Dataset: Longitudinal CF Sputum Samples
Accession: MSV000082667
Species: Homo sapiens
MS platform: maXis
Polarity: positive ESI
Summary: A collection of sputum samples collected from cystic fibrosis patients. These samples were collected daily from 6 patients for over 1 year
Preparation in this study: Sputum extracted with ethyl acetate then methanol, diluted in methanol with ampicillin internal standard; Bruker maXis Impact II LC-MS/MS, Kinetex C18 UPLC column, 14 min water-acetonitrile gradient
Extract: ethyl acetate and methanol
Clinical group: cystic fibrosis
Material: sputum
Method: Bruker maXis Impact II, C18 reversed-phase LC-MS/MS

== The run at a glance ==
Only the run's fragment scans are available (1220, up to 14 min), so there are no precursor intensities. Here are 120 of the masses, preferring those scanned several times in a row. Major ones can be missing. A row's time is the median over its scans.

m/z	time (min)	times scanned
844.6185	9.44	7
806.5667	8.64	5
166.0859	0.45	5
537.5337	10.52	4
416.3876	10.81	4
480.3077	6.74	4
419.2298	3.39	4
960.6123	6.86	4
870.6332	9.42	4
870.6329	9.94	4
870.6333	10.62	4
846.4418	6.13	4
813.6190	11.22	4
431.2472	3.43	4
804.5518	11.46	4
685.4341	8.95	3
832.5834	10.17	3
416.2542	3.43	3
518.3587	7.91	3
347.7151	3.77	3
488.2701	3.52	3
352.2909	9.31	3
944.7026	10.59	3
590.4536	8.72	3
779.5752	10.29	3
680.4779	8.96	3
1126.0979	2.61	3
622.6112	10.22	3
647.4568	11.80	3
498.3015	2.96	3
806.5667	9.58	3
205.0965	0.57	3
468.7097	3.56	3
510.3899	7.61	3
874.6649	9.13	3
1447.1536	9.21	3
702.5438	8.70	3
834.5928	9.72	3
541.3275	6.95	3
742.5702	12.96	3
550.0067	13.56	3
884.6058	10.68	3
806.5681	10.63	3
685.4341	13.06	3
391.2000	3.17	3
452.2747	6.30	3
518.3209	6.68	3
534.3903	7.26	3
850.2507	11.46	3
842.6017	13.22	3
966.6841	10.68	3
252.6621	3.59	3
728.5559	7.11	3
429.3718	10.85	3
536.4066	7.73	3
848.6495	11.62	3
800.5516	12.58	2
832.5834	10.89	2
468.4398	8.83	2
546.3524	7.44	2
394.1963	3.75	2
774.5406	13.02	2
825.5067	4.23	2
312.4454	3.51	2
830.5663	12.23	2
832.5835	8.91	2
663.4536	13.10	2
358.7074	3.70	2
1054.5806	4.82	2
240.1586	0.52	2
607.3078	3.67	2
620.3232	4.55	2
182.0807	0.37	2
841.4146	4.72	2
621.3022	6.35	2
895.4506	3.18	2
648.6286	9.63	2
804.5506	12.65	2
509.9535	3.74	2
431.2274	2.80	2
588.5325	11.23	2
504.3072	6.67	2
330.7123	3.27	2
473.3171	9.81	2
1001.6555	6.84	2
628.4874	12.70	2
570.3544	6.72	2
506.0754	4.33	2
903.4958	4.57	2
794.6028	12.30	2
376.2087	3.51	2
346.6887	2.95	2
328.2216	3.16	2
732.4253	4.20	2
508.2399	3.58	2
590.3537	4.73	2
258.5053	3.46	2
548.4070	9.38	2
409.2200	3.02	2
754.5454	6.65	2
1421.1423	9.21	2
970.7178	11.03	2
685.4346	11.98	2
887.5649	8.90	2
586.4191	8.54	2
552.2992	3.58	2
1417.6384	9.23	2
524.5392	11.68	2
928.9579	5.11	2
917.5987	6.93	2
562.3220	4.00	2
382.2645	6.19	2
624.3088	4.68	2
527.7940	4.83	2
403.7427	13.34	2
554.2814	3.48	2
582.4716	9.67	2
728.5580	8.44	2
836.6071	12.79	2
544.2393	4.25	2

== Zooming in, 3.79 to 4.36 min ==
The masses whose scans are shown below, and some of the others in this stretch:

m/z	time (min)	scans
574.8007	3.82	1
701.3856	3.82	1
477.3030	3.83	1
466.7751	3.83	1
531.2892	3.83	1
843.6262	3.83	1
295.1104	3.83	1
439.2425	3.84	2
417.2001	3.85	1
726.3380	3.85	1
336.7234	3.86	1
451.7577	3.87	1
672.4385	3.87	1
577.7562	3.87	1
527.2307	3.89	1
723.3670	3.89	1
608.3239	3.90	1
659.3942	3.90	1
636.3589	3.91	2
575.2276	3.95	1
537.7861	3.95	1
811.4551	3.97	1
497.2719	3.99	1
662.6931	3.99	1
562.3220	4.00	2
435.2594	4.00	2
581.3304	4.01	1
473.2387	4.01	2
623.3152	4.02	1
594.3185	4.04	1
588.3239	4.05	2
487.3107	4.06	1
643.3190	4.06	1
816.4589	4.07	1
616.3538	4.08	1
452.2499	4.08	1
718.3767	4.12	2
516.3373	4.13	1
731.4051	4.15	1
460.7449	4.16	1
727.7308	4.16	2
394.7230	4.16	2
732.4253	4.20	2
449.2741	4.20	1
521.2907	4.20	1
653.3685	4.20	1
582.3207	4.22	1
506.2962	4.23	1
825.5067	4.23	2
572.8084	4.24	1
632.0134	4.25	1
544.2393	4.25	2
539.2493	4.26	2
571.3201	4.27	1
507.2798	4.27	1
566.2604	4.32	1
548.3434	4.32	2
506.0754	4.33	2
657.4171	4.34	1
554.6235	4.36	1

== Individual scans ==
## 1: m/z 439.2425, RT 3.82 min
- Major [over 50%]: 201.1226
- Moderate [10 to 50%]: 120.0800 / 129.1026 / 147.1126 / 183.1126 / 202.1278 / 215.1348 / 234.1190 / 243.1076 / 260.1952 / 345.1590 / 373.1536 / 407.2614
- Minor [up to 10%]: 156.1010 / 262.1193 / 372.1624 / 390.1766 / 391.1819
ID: Tentative composition C22H35N2O7+. A better scan would help confirm this.

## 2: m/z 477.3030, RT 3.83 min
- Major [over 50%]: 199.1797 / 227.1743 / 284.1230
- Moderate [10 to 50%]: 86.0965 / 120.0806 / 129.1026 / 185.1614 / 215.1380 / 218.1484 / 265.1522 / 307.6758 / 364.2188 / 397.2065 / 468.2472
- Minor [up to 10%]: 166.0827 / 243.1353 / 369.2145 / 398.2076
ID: Low-mass fragments fit 120.0806 C8H10N+, 86.0965 C5H12N+. Often a marker: 120.0806 (phenylalanine immonium), 86.0965 (leucine or isoleucine immonium); isomers are possible.

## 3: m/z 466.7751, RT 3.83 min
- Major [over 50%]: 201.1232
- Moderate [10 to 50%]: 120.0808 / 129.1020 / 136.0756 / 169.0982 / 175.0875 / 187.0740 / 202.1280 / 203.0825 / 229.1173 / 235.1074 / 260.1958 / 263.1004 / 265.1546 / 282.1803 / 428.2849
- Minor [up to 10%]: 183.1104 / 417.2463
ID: Low-mass fragments fit 136.0756 C8H10NO+, 129.1020 C6H13N2O+, 120.0808 C8H10N+. Often a marker: 136.0756 (tyrosine immonium), 120.0808 (phenylalanine immonium); isomers are possible.

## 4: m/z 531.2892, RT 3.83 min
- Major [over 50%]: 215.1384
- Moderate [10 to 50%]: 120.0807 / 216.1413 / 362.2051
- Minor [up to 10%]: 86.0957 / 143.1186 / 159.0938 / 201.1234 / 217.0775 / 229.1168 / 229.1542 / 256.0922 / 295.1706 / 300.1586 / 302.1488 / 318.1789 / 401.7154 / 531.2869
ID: Low-mass fragments fit 120.0807 C8H10N+, 86.0957 C5H12N+.

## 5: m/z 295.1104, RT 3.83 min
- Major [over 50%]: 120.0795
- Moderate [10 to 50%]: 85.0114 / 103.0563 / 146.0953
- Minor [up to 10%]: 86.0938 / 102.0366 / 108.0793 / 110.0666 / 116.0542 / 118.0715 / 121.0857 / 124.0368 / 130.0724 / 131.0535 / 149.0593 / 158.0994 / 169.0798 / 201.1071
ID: Tentative composition C14H19N2O3S+.

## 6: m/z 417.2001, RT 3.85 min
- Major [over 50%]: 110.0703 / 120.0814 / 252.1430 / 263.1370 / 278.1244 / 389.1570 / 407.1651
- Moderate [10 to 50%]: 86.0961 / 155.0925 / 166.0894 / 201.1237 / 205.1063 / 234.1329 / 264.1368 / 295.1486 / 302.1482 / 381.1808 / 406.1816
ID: Low-mass fragments fit 155.0925 C6H11N4O+, 86.0961 C5H12N+. Often a marker: 86.0961 (leucine or isoleucine immonium); isomers are possible.

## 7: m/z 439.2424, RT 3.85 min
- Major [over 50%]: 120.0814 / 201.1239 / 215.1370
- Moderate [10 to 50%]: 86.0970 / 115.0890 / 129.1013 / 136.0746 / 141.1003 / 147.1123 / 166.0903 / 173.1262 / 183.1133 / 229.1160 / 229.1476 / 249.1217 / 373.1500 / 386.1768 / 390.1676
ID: Tentative composition C22H35N2O7+.

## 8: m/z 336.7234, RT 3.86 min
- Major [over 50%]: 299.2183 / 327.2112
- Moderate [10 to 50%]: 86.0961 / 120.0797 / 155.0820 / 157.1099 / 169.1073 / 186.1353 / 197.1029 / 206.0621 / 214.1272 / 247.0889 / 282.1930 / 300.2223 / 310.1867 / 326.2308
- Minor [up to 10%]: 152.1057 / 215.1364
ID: Low-mass fragments fit 86.0961 C5H12N+. Often a marker: 86.0961 (leucine or isoleucine immonium); isomers are possible.

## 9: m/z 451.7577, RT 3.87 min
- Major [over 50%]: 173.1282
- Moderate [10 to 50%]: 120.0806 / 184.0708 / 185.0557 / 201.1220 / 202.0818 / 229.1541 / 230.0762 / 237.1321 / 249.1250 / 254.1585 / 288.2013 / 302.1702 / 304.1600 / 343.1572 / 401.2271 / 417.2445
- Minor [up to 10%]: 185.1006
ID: Low-mass fragments fit 173.1282 C8H17N2O2+, 120.0806 C8H10N+. Often a marker: 120.0806 (phenylalanine immonium); isomers are possible.

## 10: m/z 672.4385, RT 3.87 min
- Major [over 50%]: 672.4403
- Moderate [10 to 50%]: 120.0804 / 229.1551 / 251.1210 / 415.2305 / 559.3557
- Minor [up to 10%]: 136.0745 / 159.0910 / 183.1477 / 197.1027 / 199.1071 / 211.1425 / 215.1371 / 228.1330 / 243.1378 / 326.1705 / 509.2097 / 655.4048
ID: Low-mass fragments fit 159.0910 C10H11N2+, 120.0804 C8H10N+. Often a marker: 159.0910 (tryptophan immonium), 120.0804 (phenylalanine immonium); isomers are possible.

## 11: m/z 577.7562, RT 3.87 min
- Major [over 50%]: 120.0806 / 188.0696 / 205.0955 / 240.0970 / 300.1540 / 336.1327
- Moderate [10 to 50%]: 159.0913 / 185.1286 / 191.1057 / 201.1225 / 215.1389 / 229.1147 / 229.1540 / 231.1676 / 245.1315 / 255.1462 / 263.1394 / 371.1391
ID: Low-mass fragments fit 159.0913 C10H11N2+, 120.0806 C8H10N+. Often a marker: 159.0913 (tryptophan immonium), 120.0806 (phenylalanine immonium); isomers are possible.

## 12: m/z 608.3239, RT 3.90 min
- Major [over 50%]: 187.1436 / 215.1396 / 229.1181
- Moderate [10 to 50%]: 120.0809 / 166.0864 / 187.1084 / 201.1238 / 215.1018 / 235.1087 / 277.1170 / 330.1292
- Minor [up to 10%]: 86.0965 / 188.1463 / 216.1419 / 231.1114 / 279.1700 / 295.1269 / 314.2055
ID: Low-mass fragments fit 86.0965 C5H12N+.

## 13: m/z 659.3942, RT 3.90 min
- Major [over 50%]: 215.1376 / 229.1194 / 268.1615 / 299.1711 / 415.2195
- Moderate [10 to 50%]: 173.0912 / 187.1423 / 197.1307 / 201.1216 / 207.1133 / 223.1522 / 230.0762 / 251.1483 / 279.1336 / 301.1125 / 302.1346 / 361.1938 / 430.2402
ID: Low-mass fragments fit 173.0912 C7H13N2O3+.

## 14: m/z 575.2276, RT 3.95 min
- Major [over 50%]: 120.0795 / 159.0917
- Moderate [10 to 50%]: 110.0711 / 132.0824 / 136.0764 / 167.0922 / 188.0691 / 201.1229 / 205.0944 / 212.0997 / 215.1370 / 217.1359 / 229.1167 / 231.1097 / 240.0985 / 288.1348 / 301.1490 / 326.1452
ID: C26H35N6O7S+; most likely C26H34N6O7S as [M+H]+. No structure assigned. Class: Polypeptides. A better scan would help confirm this.
Structure candidates for C26H34N6O7S [M+H]+, most likely first: CSCCC(NC(=O)C(CCC(N)=O)NC(=O)C1CCC(=O)N1)C(=O)NC(Cc1c[nH]c2ccccc12)C(=O)O (in silico), p=0.18; not listed, p=0.82

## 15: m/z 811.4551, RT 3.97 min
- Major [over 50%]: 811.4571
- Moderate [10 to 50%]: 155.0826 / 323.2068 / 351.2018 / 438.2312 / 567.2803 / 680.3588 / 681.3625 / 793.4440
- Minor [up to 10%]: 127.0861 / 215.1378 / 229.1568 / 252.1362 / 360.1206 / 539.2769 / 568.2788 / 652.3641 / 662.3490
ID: Tentative composition C37H63N8O12+.

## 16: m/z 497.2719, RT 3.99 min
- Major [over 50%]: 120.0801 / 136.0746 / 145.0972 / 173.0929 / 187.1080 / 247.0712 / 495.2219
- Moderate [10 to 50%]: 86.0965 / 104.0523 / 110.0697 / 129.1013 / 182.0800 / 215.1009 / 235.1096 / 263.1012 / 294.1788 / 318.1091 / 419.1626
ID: Low-mass fragments fit 129.1013 C6H13N2O+, 120.0801 C8H10N+, 86.0965 C5H12N+. Often a marker: 120.0801 (phenylalanine immonium), 86.0965 (leucine or isoleucine immonium); isomers are possible.

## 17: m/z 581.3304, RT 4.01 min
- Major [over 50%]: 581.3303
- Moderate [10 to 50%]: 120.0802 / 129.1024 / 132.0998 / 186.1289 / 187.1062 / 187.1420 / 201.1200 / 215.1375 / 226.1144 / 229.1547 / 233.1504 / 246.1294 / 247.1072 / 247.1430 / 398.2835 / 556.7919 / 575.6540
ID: Low-mass fragments fit 120.0802 C8H10N+. Often a marker: 120.0802 (phenylalanine immonium); isomers are possible.

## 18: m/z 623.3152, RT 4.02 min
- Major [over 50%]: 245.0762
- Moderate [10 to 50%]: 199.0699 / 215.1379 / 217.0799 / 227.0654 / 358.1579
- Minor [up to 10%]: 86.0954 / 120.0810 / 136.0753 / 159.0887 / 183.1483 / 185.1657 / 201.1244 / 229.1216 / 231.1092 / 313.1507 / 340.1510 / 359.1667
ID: Low-mass fragments fit 136.0753 C8H10NO+.

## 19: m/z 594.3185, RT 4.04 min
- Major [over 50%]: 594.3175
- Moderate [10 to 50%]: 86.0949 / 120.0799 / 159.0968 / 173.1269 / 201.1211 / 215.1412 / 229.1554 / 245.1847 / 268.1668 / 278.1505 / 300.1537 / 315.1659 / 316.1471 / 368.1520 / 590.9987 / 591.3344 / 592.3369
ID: Low-mass fragments fit 120.0799 C8H10N+. Often a marker: 120.0799 (phenylalanine immonium); isomers are possible.

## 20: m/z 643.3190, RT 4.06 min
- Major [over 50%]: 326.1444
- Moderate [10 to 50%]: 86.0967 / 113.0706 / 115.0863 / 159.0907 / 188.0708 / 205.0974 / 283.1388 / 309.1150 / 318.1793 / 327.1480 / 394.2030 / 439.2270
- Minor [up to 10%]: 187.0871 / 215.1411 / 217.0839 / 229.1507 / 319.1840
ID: Tentative composition C30H43N8O8+.

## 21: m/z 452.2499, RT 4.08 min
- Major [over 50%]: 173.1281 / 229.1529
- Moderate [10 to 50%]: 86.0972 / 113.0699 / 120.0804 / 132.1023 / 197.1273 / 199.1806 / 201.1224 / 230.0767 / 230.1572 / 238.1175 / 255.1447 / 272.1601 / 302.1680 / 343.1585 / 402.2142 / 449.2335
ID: Low-mass fragments fit 173.1281 C8H17N2O2+, 120.0804 C8H10N+.

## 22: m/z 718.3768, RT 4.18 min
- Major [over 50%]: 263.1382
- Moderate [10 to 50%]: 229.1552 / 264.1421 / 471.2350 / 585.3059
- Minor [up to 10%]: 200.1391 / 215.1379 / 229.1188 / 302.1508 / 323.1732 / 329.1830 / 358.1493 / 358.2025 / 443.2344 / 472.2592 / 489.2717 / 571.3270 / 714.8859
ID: Tentative composition C34H52N7O10+. A better scan would help confirm this.

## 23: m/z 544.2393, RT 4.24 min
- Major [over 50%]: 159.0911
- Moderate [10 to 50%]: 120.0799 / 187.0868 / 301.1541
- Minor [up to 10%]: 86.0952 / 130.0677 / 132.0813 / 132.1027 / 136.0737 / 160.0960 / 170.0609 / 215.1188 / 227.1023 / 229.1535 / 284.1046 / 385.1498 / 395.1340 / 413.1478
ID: C26H34N5O8+; most likely C26H33N5O8 as [M+H]+. No structure assigned.

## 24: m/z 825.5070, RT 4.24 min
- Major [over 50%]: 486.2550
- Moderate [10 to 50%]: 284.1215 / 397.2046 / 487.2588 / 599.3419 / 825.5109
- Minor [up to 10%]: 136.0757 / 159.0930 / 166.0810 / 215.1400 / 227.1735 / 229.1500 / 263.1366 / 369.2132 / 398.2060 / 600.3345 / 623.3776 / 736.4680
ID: Tentative composition C39H69N8O11+.

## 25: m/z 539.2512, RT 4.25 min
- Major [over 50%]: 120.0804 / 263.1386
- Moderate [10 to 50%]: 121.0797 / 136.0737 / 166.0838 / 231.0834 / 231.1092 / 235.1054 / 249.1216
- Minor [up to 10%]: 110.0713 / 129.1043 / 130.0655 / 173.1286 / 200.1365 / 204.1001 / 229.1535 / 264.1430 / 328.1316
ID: Low-mass fragments fit 120.0804 C8H10N+, 110.0713 C5H8N3+. Often a marker: 120.0804 (phenylalanine immonium); isomers are possible.

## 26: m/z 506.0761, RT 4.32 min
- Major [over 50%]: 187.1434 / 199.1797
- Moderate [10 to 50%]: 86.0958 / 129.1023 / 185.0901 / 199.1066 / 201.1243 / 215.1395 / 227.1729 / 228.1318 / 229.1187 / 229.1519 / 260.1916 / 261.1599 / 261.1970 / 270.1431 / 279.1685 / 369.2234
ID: Low-mass fragments fit 86.0958 C5H12N+. Often a marker: 86.0958 (leucine or isoleucine immonium); isomers are possible.

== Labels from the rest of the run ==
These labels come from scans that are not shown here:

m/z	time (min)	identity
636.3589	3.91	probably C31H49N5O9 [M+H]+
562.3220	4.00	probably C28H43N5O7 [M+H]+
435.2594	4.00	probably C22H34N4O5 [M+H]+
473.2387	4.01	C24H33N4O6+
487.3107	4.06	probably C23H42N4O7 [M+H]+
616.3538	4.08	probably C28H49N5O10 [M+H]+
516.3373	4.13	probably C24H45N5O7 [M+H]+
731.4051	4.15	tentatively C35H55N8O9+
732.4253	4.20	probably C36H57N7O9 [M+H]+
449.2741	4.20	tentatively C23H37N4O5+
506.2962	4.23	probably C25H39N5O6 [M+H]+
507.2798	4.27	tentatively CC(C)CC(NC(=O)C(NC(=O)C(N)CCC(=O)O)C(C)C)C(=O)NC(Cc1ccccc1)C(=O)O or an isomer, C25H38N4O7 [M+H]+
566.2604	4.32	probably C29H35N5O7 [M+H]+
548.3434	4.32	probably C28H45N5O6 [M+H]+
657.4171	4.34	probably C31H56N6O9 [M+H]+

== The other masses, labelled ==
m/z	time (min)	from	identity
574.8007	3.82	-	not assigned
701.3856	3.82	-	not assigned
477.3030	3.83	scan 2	not assigned
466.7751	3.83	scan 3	not assigned
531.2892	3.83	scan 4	not assigned
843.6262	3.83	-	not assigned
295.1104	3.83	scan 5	tentatively C14H19N2O3S+
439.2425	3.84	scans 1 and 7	tentatively C22H35N2O7+
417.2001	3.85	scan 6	not assigned
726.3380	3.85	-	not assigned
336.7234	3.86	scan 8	not assigned
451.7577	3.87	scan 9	not assigned
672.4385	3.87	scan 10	not assigned
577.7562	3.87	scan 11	not assigned
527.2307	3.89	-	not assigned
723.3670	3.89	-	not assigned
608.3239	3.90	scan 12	not assigned
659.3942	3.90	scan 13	not assigned
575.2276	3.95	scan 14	probably C26H34N6O7S [M+H]+
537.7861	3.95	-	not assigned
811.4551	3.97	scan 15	tentatively C37H63N8O12+
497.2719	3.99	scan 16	not assigned
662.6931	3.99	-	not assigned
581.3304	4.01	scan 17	not assigned
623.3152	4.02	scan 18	not assigned
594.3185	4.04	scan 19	not assigned
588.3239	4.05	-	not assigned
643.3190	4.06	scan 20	tentatively C30H43N8O8+
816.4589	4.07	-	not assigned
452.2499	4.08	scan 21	not assigned
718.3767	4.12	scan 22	tentatively C34H52N7O10+
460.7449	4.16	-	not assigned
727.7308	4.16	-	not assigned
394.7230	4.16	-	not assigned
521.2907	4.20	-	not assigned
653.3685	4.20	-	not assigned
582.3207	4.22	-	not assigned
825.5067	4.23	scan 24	tentatively C39H69N8O11+
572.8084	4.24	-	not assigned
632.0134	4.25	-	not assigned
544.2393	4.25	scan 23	probably C26H33N5O8 [M+H]+
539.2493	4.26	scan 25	not assigned
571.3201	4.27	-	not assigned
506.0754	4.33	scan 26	not assigned
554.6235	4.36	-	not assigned